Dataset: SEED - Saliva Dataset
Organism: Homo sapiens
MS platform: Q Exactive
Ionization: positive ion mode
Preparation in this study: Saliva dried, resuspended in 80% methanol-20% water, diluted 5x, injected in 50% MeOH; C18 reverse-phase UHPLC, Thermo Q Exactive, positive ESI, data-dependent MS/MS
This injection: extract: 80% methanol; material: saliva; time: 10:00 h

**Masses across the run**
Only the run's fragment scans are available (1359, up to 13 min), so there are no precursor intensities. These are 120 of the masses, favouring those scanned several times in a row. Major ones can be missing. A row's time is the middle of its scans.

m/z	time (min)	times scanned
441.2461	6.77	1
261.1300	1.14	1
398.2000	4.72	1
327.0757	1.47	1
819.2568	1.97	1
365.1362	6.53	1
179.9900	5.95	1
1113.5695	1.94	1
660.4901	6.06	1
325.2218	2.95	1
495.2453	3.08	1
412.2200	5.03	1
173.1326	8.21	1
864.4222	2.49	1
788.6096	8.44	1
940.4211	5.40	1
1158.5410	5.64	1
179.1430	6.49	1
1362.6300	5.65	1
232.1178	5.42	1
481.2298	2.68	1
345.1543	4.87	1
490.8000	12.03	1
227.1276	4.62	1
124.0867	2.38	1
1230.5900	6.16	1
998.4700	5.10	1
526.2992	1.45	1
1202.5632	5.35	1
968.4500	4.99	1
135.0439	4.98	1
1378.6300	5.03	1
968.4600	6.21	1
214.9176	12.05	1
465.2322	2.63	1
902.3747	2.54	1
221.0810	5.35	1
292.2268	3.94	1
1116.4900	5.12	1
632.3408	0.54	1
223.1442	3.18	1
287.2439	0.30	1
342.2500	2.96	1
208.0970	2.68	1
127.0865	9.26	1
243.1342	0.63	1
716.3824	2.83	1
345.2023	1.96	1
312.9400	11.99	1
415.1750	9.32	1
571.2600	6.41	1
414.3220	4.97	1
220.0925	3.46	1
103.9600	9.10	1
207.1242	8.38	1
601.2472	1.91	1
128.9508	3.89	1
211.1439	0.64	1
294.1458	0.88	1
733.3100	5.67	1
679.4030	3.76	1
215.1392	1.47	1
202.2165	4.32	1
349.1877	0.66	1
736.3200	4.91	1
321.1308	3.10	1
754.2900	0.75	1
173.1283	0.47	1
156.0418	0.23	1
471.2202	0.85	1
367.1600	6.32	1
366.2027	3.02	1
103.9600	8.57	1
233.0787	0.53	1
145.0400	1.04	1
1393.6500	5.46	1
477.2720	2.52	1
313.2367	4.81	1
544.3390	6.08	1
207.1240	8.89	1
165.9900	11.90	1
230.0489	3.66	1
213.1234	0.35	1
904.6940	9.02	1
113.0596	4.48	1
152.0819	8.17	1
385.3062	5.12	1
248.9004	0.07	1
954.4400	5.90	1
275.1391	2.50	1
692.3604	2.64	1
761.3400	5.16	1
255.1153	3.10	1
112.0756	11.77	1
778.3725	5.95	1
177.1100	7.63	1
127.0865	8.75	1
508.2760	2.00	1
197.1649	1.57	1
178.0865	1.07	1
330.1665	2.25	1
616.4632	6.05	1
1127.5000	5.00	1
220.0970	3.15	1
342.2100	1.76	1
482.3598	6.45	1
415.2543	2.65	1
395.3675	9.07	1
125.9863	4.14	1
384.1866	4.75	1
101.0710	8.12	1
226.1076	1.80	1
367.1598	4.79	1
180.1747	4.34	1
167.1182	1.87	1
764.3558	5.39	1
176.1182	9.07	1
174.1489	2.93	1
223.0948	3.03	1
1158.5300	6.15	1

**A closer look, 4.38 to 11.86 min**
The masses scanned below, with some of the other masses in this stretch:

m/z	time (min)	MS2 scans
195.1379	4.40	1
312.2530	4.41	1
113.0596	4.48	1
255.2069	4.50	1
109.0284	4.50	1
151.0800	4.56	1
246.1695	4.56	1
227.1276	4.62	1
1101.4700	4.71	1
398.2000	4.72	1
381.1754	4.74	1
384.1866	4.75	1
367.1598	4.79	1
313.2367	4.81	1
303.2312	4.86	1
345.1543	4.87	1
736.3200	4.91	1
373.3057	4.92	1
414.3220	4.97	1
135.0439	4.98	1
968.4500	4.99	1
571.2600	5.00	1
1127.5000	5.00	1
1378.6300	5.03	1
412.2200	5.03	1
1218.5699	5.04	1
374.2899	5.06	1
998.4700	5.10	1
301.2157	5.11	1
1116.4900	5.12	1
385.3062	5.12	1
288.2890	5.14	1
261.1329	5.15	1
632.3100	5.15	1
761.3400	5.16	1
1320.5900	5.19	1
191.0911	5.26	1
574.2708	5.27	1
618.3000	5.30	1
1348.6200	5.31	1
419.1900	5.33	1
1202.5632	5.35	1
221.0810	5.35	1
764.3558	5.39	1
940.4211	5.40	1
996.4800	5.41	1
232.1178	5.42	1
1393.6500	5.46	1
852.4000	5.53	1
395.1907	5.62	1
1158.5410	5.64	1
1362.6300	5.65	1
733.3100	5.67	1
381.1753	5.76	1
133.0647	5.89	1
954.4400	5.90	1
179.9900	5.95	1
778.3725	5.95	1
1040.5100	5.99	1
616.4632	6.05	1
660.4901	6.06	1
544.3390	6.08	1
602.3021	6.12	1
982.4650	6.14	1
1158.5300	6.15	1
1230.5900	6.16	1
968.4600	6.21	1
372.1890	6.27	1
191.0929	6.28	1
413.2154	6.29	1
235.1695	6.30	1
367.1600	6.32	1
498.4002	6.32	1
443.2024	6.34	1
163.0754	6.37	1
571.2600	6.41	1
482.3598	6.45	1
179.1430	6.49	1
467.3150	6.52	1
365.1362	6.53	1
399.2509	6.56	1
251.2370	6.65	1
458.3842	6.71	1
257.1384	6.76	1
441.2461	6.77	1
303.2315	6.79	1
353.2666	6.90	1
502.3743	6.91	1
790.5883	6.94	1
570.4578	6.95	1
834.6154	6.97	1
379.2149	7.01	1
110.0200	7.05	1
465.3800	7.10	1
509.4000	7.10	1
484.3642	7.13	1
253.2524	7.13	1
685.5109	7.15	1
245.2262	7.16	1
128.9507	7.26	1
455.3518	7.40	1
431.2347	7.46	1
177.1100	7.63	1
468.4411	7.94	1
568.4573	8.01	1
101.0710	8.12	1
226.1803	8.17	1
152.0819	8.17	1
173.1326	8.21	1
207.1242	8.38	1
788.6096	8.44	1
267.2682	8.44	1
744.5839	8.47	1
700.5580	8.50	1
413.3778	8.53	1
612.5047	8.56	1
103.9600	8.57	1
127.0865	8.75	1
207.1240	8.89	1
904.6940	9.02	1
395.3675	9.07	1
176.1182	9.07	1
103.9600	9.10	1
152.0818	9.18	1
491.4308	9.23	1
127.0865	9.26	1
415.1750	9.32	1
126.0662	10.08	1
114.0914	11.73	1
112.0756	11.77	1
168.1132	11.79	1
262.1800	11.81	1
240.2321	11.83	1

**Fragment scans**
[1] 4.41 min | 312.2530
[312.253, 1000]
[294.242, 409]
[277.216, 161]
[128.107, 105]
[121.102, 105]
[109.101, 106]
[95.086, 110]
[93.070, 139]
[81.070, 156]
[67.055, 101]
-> Ion formula C18H34NO3+; adduct and structure open. (p = 0.99).
Peaks: 67.055: C5H7+ | 81.070: C6H9+ | 93.070: C7H9+ | 95.086: C7H11+ | 109.101: C8H13+ | 121.102: C9H13+ loss of C9H21NO3 | 277.216: C18H29O2+ loss of H2O + NH3 | 294.242: C18H32NO2+ loss of H2O | 312.253: C18H34NO3+ (precursor)

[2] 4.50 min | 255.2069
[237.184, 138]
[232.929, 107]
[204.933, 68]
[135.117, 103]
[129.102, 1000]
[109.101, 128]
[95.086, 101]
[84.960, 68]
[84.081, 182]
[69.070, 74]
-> Ion formula C14H27N2O2+; adduct and structure open. (p = 0.99).
Peaks: 69.070: C5H9+ loss of C9H18N2O2 | 84.081: C5H10N+ loss of C9H17NO2 | 95.086: C7H11+ loss of C7H16N2O2 | 109.101: C8H13+ loss of C6H14N2O2 | 129.102: C6H13N2O+ loss of C8H14O | 135.117: C10H15+ loss of C4H12N2O2

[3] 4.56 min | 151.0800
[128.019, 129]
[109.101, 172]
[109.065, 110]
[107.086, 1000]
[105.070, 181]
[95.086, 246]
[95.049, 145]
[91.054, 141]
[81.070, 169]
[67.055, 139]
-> No formula scored well. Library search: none.

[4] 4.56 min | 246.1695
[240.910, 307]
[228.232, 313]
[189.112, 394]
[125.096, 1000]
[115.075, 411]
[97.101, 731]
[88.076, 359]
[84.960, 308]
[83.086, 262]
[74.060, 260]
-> Ion formula C12H24NO4+; adduct and structure open. (p = 0.99).
Peaks: 83.086: C6H11+ loss of C6H13NO4 | 97.101: C7H13+ loss of C5H11NO4 | 115.075: C6H11O2+ loss of C6H13NO2 | 125.096: C8H13O+ loss of C4H11NO3 | 189.112: C9H17O4+ loss of C3H7N

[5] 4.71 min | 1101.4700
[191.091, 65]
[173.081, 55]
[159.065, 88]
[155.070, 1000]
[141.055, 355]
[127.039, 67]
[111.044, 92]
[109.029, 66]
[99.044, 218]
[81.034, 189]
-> By mass alone: 155.070 C8H11O3+, 141.055 C7H9O3+, 111.044 C6H7O2+, 109.029 C6H5O2+, 99.044 C5H7O2+, 81.034 C5H5O+. No formula scored well. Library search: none.

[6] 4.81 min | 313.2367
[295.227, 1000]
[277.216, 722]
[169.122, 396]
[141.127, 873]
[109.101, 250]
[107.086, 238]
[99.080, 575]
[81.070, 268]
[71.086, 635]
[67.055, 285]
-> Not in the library, but it fragments like FA 18:2;O offset by +15.9949 = +O. 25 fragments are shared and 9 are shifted. Likely C18H32O4, observed as [M+H]+. The link is tentative.
Peaks: 67.055: C5H7+ | 71.086: C5H11+ | 81.070: C6H9+ | 99.080: C6H11O+ | 107.086: C8H11+ | 109.101: C8H13+ | 169.122: C10H17O2+ loss of C8H16O2 | 277.216: C18H29O2+ loss of 2 H2O | 295.227: C18H31O3+ loss of H2O

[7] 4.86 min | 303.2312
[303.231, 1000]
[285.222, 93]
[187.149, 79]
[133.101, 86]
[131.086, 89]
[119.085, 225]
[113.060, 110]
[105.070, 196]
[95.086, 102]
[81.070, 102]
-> Ion formula C20H31O2+; adduct and structure open. (p = 1.00).
Peaks: 81.070: C6H9+ | 95.086: C7H11+ | 105.070: C8H9+ loss of C12H22O2 | 113.060: C6H9O2+ loss of C14H22 | 119.085: C9H11+ loss of C11H20O2 | 131.086: C10H11+ loss of C10H20O2 | 133.101: C10H13+ loss of C10H18O2 | 187.149: C14H19+ loss of C6H12O2 | 285.222: C20H29O+ loss of H2O | 303.231: C20H31O2+ (precursor)

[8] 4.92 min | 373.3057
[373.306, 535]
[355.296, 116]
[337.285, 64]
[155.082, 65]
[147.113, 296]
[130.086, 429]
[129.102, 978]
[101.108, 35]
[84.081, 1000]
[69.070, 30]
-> C20H41N2O4+; most likely C20H40N2O4 as [M+H]+. No structure assigned. (p = 1.00).
Peaks: 84.081: C5H10N+ | 129.102: C6H13N2O+ | 130.086: C6H12NO2+ | 147.113: C6H15N2O2+ | 155.082: C7H11N2O2+ | 337.285: C20H37N2O2+ loss of 2 H2O | 355.296: C20H39N2O3+ loss of H2O | 373.306: C20H41N2O4+ (precursor)
Structure candidates for C20H40N2O4 [M+H]+, most likely first: 3-hydroxytetradecanoyl lysine, CCCCCCCCCCCC(O)CC(=O)NC(CCCCN)C(=O)O (in silico) 12% | none of these 88%

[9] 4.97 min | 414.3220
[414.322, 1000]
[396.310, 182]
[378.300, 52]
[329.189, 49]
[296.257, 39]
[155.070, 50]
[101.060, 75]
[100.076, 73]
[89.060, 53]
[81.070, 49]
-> Ion formula probably C23H44NO5+. (p = 0.79).
Peaks: 81.070: C6H9+ | 100.076: C5H10NO+ | 101.060: C5H9O2+ | 155.070: C8H11O3+ | 378.300: C23H40NO3+ loss of 2 H2O | 396.310: C23H42NO4+ loss of H2O | 414.322: C23H44NO5+ (precursor)

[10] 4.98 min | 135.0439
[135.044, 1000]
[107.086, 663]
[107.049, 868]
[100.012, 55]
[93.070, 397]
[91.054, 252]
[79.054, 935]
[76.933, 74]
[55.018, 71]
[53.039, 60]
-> Ion formula C8H7O2+; adduct and structure open. (p = 1.00).
Peaks: 53.039: C4H5+ loss of C4H2O2 | 55.018: C3H3O+ loss of C5H4O | 79.054: C6H7+ loss of C2O2 | 91.054: C7H7+ loss of CO2 | 107.049: C7H7O+ loss of CO | 135.044: C8H7O2+ (precursor)

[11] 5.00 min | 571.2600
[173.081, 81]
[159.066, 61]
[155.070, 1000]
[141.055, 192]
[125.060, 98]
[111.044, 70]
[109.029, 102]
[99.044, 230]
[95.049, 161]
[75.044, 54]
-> Ion formula probably C24H43O15+. (p = 0.82).
Peaks: 75.044: C3H7O2+ | 95.049: C6H7O+ | 99.044: C5H7O2+ | 109.029: C6H5O2+ | 111.044: C6H7O2+ | 125.060: C7H9O2+ | 141.055: C7H9O3+ | 155.070: C8H11O3+ | 159.066: C7H11O4+ | 173.081: C8H13O4+

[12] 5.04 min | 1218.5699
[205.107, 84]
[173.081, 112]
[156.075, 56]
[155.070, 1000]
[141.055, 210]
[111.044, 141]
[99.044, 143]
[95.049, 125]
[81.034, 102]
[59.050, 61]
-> By mass alone: 155.070 C8H11O3+, 141.055 C7H9O3+, 111.044 C6H7O2+, 99.044 C5H7O2+, 95.049 C6H7O+, 81.034 C5H5O+, 59.050 C3H7O+. No formula scored well. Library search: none.

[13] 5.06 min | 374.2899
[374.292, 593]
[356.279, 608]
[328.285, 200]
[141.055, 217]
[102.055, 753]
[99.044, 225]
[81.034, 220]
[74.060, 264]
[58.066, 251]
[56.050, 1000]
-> C20H40NO5+; most likely C20H39NO5 as [M+H]+. No structure assigned. (p = 0.96).
Peaks: 56.050: C3H6N+ | 58.066: C3H8N+ | 74.060: C3H8NO+ | 81.034: C5H5O+ | 99.044: C5H7O2+ | 102.055: C4H8NO2+ | 141.055: C7H9O3+ | 328.285: C19H38NO3+ loss of CH2O2 | 356.279: C20H38NO4+ loss of H2O | 374.292: C20H40NO5+ (precursor)

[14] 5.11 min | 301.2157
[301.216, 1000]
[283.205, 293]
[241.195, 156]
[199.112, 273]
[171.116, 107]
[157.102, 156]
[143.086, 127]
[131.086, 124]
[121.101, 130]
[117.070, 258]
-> Ion formula C20H29O2+; adduct and structure open. (p = 1.00).
Peaks: 117.070: C9H9+ loss of C11H20O2 | 121.101: C9H13+ loss of C11H16O2 | 131.086: C10H11+ loss of C10H18O2 | 143.086: C11H11+ loss of C9H18O2 | 157.102: C12H13+ loss of C8H16O2 | 171.116: C13H15+ loss of C7H14O2 | 199.112: C14H15O+ loss of C6H14O | 241.195: C18H25+ loss of C2H4O2 | 283.205: C20H27O+ loss of H2O | 301.216: C20H29O2+ (precursor)

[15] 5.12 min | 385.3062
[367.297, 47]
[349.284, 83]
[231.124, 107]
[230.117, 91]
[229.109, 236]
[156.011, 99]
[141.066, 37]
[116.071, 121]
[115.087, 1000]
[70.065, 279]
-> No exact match. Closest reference: FA 16:1 amide of ornithine ([M+H]+ 369.3112), shifted by +15.9949 (+O). 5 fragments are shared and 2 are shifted. Likely C21H40N2O4, observed as [M+H]+. Treat the relationship as a lead only.
Peaks: 70.065: C4H8N+ | 115.087: C5H11N2O+ | 116.071: C5H10NO2+ | 349.284: C21H37N2O2+ loss of 2 H2O | 367.297: C21H39N2O3+ loss of H2O

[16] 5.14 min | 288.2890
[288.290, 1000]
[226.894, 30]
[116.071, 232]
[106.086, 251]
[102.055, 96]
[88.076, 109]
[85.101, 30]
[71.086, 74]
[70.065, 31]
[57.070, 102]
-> Ion formula C17H38NO2+; adduct and structure open. (p = 0.99). Class: Fatty Acyls.
Peaks: 57.070: C4H9+ | 71.086: C5H11+ | 85.101: C6H13+ | 288.290: C17H38NO2+ (precursor)

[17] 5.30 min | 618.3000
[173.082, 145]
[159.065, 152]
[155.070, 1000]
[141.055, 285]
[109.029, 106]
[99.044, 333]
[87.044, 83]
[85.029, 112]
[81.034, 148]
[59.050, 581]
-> By mass alone: 155.070 C8H11O3+, 141.055 C7H9O3+, 109.029 C6H5O2+, 99.044 C5H7O2+, 87.044 C4H7O2+, 85.029 C4H5O2+, 81.034 C5H5O+, 59.050 C3H7O+. No formula scored well. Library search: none.

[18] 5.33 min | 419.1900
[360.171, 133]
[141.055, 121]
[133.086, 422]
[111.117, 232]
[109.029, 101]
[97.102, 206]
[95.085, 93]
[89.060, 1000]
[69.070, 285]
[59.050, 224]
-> By mass alone: 141.055 C7H9O3+, 133.086 C6H13O3+, 111.117 C8H15+, 109.029 C6H5O2+, 97.102 C7H13+, 95.085 C7H11+, 89.060 C4H9O2+, 69.070 C5H9+, 59.050 C3H7O+. Possible markers: 133.086 (polyethylene glycol unit), 89.060 (polyethylene glycol unit). Tentative formulas, best first: C19H31O10+, score 0.48; C17H32NaO10+, score 0.08. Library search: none.

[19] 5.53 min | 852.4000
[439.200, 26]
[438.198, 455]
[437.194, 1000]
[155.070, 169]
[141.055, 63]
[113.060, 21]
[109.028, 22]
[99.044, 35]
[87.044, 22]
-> Ion formula probably C48H60NaO12+. What was isolated is the M+1 isotope of that ion. (p = 0.69)

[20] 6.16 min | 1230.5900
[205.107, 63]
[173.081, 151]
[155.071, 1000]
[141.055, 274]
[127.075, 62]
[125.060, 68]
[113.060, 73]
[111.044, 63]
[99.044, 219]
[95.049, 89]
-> Ion formula probably C59H92NO26+. (p = 0.69).
Peaks: 95.049: C6H7O+ | 99.044: C5H7O2+ | 111.044: C6H7O2+ | 113.060: C6H9O2+ | 125.060: C7H9O2+ | 127.075: C7H11O2+ | 141.055: C7H9O3+ | 155.071: C8H11O3+ | 173.081: C8H13O4+ | 205.107: C9H17O5+

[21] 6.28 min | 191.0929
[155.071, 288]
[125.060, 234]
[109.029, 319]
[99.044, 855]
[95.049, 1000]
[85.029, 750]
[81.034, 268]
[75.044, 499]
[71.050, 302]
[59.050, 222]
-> Losses from the precursor: 2 H2O to 155.071, C5H8O4 to 59.050. By mass alone: 125.060 C7H9O2+, 99.044 C5H7O2+, 85.029 C4H5O2+, 75.044 C3H7O2+, 71.050 C4H7O+, 59.050 C3H7O+. No formula scored well. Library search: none.

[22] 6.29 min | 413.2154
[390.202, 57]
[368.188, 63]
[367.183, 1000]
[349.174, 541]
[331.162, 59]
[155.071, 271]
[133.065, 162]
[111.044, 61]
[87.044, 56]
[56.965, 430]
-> By mass alone: 155.071 C8H11O3+, 111.044 C6H7O2+, 87.044 C4H7O2+. No formula scored well. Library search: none.

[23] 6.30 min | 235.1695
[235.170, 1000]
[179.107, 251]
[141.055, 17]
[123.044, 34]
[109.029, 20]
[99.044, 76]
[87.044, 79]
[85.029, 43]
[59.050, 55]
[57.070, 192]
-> Likely 3,5-Ditert-butyl-4-hydroxybenzaldehyde, CC(C)(C)c1cc(C=O)cc(C(C)(C)C)c1O (C15H22O2, [M+H]+). (p = 0.78).
Peaks: 57.070: C4H9+ loss of C11H14O2 | 59.050: C3H7O+ loss of C12H16O | 85.029: C4H5O2+ loss of C11H18 | 87.044: C4H7O2+ loss of C11H16 | 99.044: C5H7O2+ loss of C10H16 | 109.029: C6H5O2+ loss of C9H18 | 123.044: C7H7O2+ loss of C8H16 | 179.107: C11H15O2+ loss of C4H8 | 235.170: C15H23O2+ (precursor)
Structure candidates for C15H22O2 [M+H]+, most likely first: 3,5-Ditert-butyl-4-hydroxybenzaldehyde, CC(C)(C)c1cc(C=O)cc(C(C)(C)C)c1O 78% | 3,5-Di-tert-butylsalicylaldehyde, CC(C)(C)c1cc(C=O)c(O)c(C(C)(C)C)c1 12% | none of these 10%

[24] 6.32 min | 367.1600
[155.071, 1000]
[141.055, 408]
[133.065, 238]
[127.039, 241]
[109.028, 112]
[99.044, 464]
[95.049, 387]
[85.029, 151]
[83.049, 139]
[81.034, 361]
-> Ion formula probably C15H27O10+. (p = 0.88).
Peaks: 81.034: C5H5O+ | 83.049: C5H7O+ | 85.029: C4H5O2+ | 95.049: C6H7O+ | 99.044: C5H7O2+ | 109.028: C6H5O2+ | 127.039: C6H7O3+ | 133.065: C9H9O+ | 141.055: C7H9O3+ | 155.071: C8H11O3+

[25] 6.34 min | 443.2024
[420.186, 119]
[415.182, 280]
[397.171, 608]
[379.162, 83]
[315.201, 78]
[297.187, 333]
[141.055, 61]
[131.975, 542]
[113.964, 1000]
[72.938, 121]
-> By mass alone: 141.055 C7H9O3+. No formula scored well. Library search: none.

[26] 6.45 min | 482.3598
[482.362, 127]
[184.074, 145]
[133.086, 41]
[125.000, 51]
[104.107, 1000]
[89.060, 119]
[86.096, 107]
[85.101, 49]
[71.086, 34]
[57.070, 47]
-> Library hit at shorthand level: LPC O-16:0 | C24H52NO6P | [M+H]+.
Peaks: 57.070: C4H9+ | 71.086: C5H11+ | 85.101: C6H13+ | 86.096: C5H12N+ | 104.107: C5H14NO+ | 125.000: C2H6O4P+ | 184.074: C5H15NO4P+ | 482.362: C24H53NO6P+ (precursor)

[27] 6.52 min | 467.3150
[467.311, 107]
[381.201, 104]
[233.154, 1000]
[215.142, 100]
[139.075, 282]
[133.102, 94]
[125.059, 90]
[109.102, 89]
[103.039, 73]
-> Ion formula probably C30H43O4+. (p = 0.74).
Peaks: 103.039: C4H7O3+ | 109.102: C8H13+ | 125.059: C7H9O2+ | 133.102: C10H13+ | 139.075: C8H11O2+ | 233.154: C15H21O2+ | 467.311: C30H43O4+ (precursor)

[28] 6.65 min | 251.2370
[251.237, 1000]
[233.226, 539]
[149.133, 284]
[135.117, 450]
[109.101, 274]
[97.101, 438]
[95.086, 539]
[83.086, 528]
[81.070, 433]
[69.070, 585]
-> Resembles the [M+H-H2O]+ spectrum of FA 18:1 (m/z 265.2526); the precursor differs by -CH2. (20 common, 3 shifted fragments) Ion formula C17H31O+. The formula is firmer than the structure.
Peaks: 69.070: C5H9+ loss of C12H22O | 81.070: C6H9+ loss of C11H22O | 83.086: C6H11+ loss of C11H20O | 95.086: C7H11+ loss of C10H20O | 97.101: C7H13+ loss of C10H18O | 109.101: C8H13+ loss of C9H18O | 135.117: C10H15+ loss of C7H16O | 149.133: C11H17+ loss of C6H14O | 233.226: C17H29+ loss of H2O | 251.237: C17H31O+ (precursor)

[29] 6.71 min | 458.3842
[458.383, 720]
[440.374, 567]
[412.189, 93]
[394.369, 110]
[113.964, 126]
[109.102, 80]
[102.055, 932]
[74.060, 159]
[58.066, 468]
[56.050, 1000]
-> Ion formula probably C26H52NO5+. (p = 0.57).
Peaks: 56.050: C3H6N+ | 58.066: C3H8N+ | 74.060: C3H8NO+ | 102.055: C4H8NO2+ | 109.102: C8H13+ | 394.369: C25H48NO2+ loss of CH2O2 + H2O | 440.374: C26H50NO4+ loss of H2O | 458.383: C26H52NO5+ (precursor)

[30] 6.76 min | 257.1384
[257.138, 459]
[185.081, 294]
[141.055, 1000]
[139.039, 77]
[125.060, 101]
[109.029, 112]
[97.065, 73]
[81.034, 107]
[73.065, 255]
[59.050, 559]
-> Tentative formulas, best first: C13H21O5+, score 0.88. If right, neutral C13H20O5, [M+H]+. Assuming C13H21O5+: peaks explained: 185.081 C9H13O4+, 141.055 C7H9O3+, 139.039 C7H7O3+, 125.060 C7H9O2+, 109.029 C6H5O2+, 97.065 C6H9O+, 81.034 C5H5O+, 73.065 C4H9O+, 59.050 C3H7O+. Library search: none.

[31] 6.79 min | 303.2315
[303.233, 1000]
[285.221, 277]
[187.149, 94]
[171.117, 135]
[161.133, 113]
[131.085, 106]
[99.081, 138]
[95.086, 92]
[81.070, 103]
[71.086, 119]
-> Ion formula C20H31O2+; adduct and structure open. (p = 0.99).
Peaks: 71.086: C5H11+ | 81.070: C6H9+ | 95.086: C7H11+ | 99.081: C6H11O+ | 131.085: C10H11+ loss of C10H20O2 | 161.133: C12H17+ loss of C8H14O2 | 171.117: C13H15+ loss of C7H16O2 | 187.149: C14H19+ loss of C6H12O2 | 285.221: C20H29O+ loss of H2O | 303.233: C20H31O2+ (precursor)

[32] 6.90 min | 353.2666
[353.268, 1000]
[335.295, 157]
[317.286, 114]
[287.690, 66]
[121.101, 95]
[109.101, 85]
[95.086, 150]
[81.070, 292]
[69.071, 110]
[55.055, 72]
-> By mass alone: 121.101 C9H13+, 109.101 C8H13+, 95.086 C7H11+, 81.070 C6H9+, 69.071 C5H9+, 55.055 C4H7+. No formula scored well. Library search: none.

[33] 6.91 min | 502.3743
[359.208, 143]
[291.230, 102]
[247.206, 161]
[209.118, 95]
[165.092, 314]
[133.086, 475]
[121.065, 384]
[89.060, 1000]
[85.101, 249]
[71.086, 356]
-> Ion formula C27H52NO7+; adduct and structure open. (p = 1.00). Class: Benzene and substituted derivatives.
Peaks: 71.086: C5H11+ | 85.101: C6H13+ | 121.065: C8H9O+ | 165.092: C10H13O2+ | 209.118: C12H17O3+ | 247.206: C17H27O+ | 359.208: C18H31O7+ loss of C9H21N

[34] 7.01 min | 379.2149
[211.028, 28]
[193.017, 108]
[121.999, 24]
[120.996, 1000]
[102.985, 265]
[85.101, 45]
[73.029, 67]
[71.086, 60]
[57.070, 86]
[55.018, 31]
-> C18H35O6S+; most likely C18H34O6S as [M+H]+. No structure assigned. (p = 0.91).
Peaks: 57.070: C4H9+ | 71.086: C5H11+ | 73.029: C3H5O2+ | 85.101: C6H13+ | 102.985: C3H3O2S+ | 120.996: C3H5O3S+ | 193.017: C6H9O5S+ loss of C12H26O
Structure candidates for C18H34O6S [M+H]+, most likely first: CCCCCCCCCCCCOC(=O)CCS(=O)(=O)CCC(=O)O (in silico) 22% | none of these 78%

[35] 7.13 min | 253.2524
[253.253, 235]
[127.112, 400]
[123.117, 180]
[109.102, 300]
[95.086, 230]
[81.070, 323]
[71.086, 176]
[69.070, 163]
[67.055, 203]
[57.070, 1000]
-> Ion formula C17H33O+; adduct and structure open. (p = 1.00).
Peaks: 57.070: C4H9+ loss of C13H24O | 67.055: C5H7+ loss of C12H26O | 69.070: C5H9+ loss of C12H24O | 71.086: C5H11+ loss of C12H22O | 81.070: C6H9+ loss of C11H24O | 95.086: C7H11+ loss of C10H22O | 109.102: C8H13+ loss of C9H20O | 123.117: C9H15+ loss of C8H18O | 127.112: C8H15O+ loss of C9H18 | 253.253: C17H33O+ (precursor)

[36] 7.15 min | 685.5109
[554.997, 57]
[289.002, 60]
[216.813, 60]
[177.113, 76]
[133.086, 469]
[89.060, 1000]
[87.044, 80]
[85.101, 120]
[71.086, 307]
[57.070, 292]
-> C35H73O12+; most likely C35H72O12 as [M+H]+. No structure assigned. (p = 0.97).
Peaks: 57.070: C4H9+ | 71.086: C5H11+ | 85.101: C6H13+ | 87.044: C4H7O2+ | 89.060: C4H9O2+ | 133.086: C6H13O3+ | 177.113: C8H17O4+

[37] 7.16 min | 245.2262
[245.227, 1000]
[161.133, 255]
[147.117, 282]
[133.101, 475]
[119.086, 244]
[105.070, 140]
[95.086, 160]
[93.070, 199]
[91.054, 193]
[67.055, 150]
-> Ion formula C18H29+; adduct and structure open. (p = 1.00).
Peaks: 67.055: C5H7+ loss of C13H22 | 91.054: C7H7+ loss of C11H22 | 93.070: C7H9+ loss of C11H20 | 95.086: C7H11+ loss of C11H18 | 105.070: C8H9+ loss of C10H20 | 119.086: C9H11+ loss of C9H18 | 133.101: C10H13+ loss of C8H16 | 147.117: C11H15+ loss of C7H14 | 161.133: C12H17+ loss of C6H12 | 245.227: C18H29+ (precursor)

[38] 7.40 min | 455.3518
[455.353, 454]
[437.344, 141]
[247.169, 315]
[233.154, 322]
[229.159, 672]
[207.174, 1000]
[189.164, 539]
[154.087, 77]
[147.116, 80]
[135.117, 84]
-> Ion formula C30H47O3+; adduct and structure open. (p = 1.00).
Peaks: 135.117: C10H15+ | 147.116: C11H15+ | 189.164: C14H21+ | 207.174: C14H23O+ | 229.159: C16H21O+ | 233.154: C15H21O2+ | 247.169: C16H23O2+ | 437.344: C30H45O2+ loss of H2O | 455.353: C30H47O3+ (precursor)

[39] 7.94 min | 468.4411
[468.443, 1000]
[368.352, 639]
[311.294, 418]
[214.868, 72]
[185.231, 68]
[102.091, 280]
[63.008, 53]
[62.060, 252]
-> C29H58NO3+; most likely C29H57NO3 as [M+H]+. No structure assigned. (p = 0.93). Class: Fatty Acyls.
Peaks: 62.060: C2H8NO+ | 63.008: CH3O3+ | 102.091: C5H12NO+ | 311.294: C20H39O2+ loss of C9H19NO | 368.352: C23H46NO2+ loss of C6H12O | 468.443: C29H58NO3+ (precursor)
Structure candidates for C29H57NO3 [M+H]+, most likely first: CCCCCCCCCCCCCCCCCC(=O)OCCN1C(C)(C)CC(O)CC1(C)C 63% | none of these 37%

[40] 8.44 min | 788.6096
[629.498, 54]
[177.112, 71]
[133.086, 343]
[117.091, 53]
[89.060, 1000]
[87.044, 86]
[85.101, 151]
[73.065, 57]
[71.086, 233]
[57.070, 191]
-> C40H86NO13+; most likely C40H82O13 as [M+NH4]+. No structure assigned. (p = 0.98). Class: Organooxygen compounds.
Peaks: 57.070: C4H9+ | 71.086: C5H11+ | 73.065: C4H9O+ | 85.101: C6H13+ | 87.044: C4H7O2+ | 89.060: C4H9O2+ | 117.091: C6H13O2+ | 133.086: C6H13O3+ | 177.112: C8H17O4+
Structure candidates for C40H82O13 [M+NH4]+, most likely first: CCCCCCCCCCCCCCCCOCCOCCOCCOCCOCCOCCOCCOCCOCCOCCOCCOCCO 48% | CCCCCCCCCCCCC(CC)COCCOCCOCCOCCOCCOCCOCCOCCOCCOCCOCCOCCO 3% | none of these 49%

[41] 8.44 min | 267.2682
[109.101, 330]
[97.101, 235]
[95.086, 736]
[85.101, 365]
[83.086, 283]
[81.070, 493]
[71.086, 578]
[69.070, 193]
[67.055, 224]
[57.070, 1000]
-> Ion formula C18H35O+; adduct and structure open. (p = 1.00).
Peaks: 57.070: C4H9+ | 67.055: C5H7+ | 69.070: C5H9+ loss of C13H26O | 71.086: C5H11+ loss of C13H24O | 81.070: C6H9+ loss of C12H26O | 83.086: C6H11+ loss of C12H24O | 85.101: C6H13+ loss of C12H22O | 95.086: C7H11+ loss of C11H24O | 97.101: C7H13+ loss of C11H22O | 109.101: C8H13+ loss of C10H22O

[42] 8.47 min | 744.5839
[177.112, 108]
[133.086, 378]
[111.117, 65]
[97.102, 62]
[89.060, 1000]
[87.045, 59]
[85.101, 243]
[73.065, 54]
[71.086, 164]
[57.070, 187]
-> C38H82NO12+; most likely C38H78O12 as [M+NH4]+. No structure assigned. (p = 0.95).
Peaks: 57.070: C4H9+ | 71.086: C5H11+ | 73.065: C4H9O+ | 85.101: C6H13+ | 87.045: C4H7O2+ | 89.060: C4H9O2+ | 97.102: C7H13+ | 111.117: C8H15+ | 133.086: C6H13O3+ | 177.112: C8H17O4+
Structure candidates for C38H78O12 [M+NH4]+, most likely first: CCCCCCCCCCCCCCCCOCCOCCOCCOCCOCCOCCOCCOCCOCCOCCOCCO 44% | none of these 56%

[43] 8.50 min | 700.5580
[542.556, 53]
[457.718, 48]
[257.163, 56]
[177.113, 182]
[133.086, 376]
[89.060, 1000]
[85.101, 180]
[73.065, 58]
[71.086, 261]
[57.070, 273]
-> C36H78NO11+; most likely C36H74O11 as [M+NH4]+. No structure assigned. (p = 0.96). Class: Organooxygen compounds.
Peaks: 57.070: C4H9+ | 71.086: C5H11+ | 73.065: C4H9O+ | 85.101: C6H13+ | 89.060: C4H9O2+ | 133.086: C6H13O3+ | 177.113: C8H17O4+
Structure candidates for C36H74O11 [M+NH4]+, most likely first: CCCCCCCCCCCCCCCCOCCOCCOCCOCCOCCOCCOCCOCCOCCOCCO 51% | none of these 49%

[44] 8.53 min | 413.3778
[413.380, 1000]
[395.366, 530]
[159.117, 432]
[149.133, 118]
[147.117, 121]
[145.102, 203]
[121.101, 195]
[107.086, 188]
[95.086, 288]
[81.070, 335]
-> Ion formula C29H49O+; adduct and structure open. (p = 1.00).
Peaks: 81.070: C6H9+ | 95.086: C7H11+ | 107.086: C8H11+ | 121.101: C9H13+ | 145.102: C11H13+ | 147.117: C11H15+ | 149.133: C11H17+ | 159.117: C12H15+ | 413.380: C29H49O+ (precursor)

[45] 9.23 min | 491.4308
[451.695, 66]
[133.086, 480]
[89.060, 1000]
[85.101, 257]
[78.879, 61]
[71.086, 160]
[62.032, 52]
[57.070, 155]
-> C28H59O6+; most likely C28H58O6 as [M+H]+. No structure assigned. (p = 0.97).
Peaks: 57.070: C4H9+ | 71.086: C5H11+ | 85.101: C6H13+

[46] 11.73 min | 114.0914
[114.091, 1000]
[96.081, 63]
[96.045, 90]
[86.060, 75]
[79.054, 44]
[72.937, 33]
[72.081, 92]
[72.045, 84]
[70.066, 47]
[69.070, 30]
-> C6H12NO+; most likely C6H11NO as [M+H]+. No structure assigned. (p = 0.83).
Peaks: 69.070: C5H9+ loss of CH3NO | 70.066: C4H8N+ loss of C2H4O | 72.045: C3H6NO+ loss of C3H6 | 72.081: C4H10N+ loss of C2H2O | 79.054: C6H7+ loss of H2O + NH3 | 86.060: C4H8NO+ loss of C2H4 | 96.081: C6H10N+ loss of H2O | 114.091: C6H12NO+ (precursor)
Structure candidates for C6H11NO [M+H]+, most likely first: Caprolactam, OC1=NCCCCC1 28% | 3-iminohexan-2-one, CCCC(=N)C(C)=O 11% | 1-imino-4-methylpentan-2-one, CC(C)CC(=O)C=N 3% | none of these 58%

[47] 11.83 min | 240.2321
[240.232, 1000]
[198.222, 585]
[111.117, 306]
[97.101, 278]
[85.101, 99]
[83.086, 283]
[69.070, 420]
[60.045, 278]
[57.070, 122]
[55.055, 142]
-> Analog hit: N-(10-hydroxy-10-methylundecyl)acetamide | CC(=O)NCCCCCCCCCC(C)(C)O | [M+H-H2O]+ | delta +14.0157 | +CH2. (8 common, 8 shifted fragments) That gives C15H30NO+. Suggests one more CH2 (methylated form or homolog). The formula is firmer than the structure.
Peaks: 55.055: C4H7+ loss of C11H23NO | 57.070: C4H9+ loss of C11H21NO | 60.045: C2H6NO+ loss of C13H24 | 69.070: C5H9+ loss of C10H21NO | 83.086: C6H11+ loss of C9H19NO | 85.101: C6H13+ loss of C9H17NO | 97.101: C7H13+ loss of C8H17NO | 111.117: C8H15+ loss of C7H15NO | 198.222: C13H28N+ loss of C2H2O | 240.232: C15H30NO+ (precursor)

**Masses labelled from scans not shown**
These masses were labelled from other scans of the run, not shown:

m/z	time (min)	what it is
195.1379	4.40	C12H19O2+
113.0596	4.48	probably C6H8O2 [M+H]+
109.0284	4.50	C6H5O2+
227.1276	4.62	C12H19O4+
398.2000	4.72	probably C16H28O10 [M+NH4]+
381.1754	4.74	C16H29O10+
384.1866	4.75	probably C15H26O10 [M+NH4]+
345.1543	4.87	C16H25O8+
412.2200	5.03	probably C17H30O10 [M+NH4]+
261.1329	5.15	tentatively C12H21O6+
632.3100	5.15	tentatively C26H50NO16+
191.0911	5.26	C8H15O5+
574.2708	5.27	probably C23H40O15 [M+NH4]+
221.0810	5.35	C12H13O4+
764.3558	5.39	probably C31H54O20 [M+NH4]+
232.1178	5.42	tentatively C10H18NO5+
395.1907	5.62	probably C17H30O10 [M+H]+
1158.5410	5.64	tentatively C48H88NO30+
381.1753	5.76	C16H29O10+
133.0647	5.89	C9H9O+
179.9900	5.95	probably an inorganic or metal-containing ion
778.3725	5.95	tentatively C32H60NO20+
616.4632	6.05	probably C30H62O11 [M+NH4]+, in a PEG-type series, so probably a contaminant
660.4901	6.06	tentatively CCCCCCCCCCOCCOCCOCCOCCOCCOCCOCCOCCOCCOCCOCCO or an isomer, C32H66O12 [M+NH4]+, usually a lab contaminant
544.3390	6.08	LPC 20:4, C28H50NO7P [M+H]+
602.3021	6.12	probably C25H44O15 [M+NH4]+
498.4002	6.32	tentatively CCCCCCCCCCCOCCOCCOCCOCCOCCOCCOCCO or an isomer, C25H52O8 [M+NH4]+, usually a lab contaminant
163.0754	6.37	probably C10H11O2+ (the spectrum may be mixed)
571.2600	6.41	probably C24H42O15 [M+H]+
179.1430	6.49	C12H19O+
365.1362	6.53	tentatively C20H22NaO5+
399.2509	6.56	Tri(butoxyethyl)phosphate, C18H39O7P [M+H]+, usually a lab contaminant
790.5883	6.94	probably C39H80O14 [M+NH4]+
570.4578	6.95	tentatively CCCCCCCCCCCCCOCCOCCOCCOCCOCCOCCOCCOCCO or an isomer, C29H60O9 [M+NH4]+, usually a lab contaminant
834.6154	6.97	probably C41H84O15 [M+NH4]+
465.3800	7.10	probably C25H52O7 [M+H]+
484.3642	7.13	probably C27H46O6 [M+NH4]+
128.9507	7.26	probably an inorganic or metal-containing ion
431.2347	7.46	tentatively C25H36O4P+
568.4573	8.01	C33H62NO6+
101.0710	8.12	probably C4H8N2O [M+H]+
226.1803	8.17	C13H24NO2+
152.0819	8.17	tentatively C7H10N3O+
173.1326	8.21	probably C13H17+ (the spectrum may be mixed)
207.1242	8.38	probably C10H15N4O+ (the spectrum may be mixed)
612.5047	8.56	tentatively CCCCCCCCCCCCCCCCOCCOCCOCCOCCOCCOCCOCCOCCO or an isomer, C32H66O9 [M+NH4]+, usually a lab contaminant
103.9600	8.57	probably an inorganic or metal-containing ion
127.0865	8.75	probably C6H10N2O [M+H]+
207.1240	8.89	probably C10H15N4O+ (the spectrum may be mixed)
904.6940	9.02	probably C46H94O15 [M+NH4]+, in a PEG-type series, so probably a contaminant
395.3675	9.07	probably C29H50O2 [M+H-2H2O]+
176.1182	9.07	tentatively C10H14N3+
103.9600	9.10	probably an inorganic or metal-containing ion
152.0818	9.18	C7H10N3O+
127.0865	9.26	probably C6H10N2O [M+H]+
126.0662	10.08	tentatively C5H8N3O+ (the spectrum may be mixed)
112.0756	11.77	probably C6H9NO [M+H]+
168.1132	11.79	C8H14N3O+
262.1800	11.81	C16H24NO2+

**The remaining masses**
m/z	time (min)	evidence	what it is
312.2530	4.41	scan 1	C18H34NO3+
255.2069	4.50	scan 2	C14H27N2O2+
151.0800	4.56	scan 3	unknown
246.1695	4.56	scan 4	C12H24NO4+
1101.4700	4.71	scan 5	unknown
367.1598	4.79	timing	probably [M+H]+ of the molecule that gives 384.1866 (C15H26O10)
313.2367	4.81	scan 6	probably C18H32O4 [M+H]+
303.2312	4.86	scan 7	C20H31O2+
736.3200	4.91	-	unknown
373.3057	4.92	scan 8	probably C20H40N2O4 [M+H]+
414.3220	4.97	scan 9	tentatively C23H44NO5+
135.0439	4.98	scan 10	C8H7O2+
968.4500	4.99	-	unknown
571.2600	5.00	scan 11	tentatively C24H43O15+
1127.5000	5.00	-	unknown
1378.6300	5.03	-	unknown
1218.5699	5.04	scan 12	unknown
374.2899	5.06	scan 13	probably C20H39NO5 [M+H]+
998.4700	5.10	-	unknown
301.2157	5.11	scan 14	C20H29O2+
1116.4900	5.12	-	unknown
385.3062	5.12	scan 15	probably C21H40N2O4 [M+H]+
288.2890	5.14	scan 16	C17H38NO2+
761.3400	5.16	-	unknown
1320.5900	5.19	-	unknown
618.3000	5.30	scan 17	unknown
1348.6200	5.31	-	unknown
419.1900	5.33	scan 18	unknown
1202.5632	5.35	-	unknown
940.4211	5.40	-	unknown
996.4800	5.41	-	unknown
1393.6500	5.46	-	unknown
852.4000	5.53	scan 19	perhaps an isotope peak of C48H60NaO12+
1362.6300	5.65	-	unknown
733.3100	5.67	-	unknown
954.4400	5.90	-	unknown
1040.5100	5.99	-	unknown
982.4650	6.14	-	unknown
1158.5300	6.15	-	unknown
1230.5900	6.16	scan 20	tentatively C59H92NO26+
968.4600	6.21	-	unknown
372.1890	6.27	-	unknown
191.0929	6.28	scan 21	unknown
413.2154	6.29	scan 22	unknown
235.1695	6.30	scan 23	likely 3,5-Ditert-butyl-4-hydroxybenzaldehyde, C15H22O2 [M+H]+, usually a lab contaminant
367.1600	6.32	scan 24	tentatively C15H27O10+
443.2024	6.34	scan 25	unknown
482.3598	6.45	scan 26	putatively LPC O-16:0, C24H52NO6P [M+H]+
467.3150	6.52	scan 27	tentatively C30H43O4+
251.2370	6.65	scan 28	C17H31O+
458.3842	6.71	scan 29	tentatively C26H52NO5+
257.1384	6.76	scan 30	unknown
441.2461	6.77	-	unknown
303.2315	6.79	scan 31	C20H31O2+
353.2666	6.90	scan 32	unknown
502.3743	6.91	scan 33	C27H52NO7+
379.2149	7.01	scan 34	probably C18H34O6S [M+H]+
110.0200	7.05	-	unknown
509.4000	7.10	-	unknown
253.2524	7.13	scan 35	C17H33O+
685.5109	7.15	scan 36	probably C35H72O12 [M+H]+
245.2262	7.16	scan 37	C18H29+
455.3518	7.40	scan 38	C30H47O3+
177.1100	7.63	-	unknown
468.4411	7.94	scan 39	probably C29H57NO3 [M+H]+
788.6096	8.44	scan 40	probably C40H82O13 [M+NH4]+
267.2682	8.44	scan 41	C18H35O+
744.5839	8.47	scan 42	probably C38H78O12 [M+NH4]+
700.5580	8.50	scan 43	probably C36H74O11 [M+NH4]+
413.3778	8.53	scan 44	C29H49O+
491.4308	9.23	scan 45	probably C28H58O6 [M+H]+
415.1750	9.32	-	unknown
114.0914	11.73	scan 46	probably C6H11NO [M+H]+
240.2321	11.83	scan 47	C15H30NO+

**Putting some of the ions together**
- At 4.75 min, 2 masses probably come from one molecule, C15H26O10: 384.1866 [M+NH4]+ and 367.1598 [M+H]+.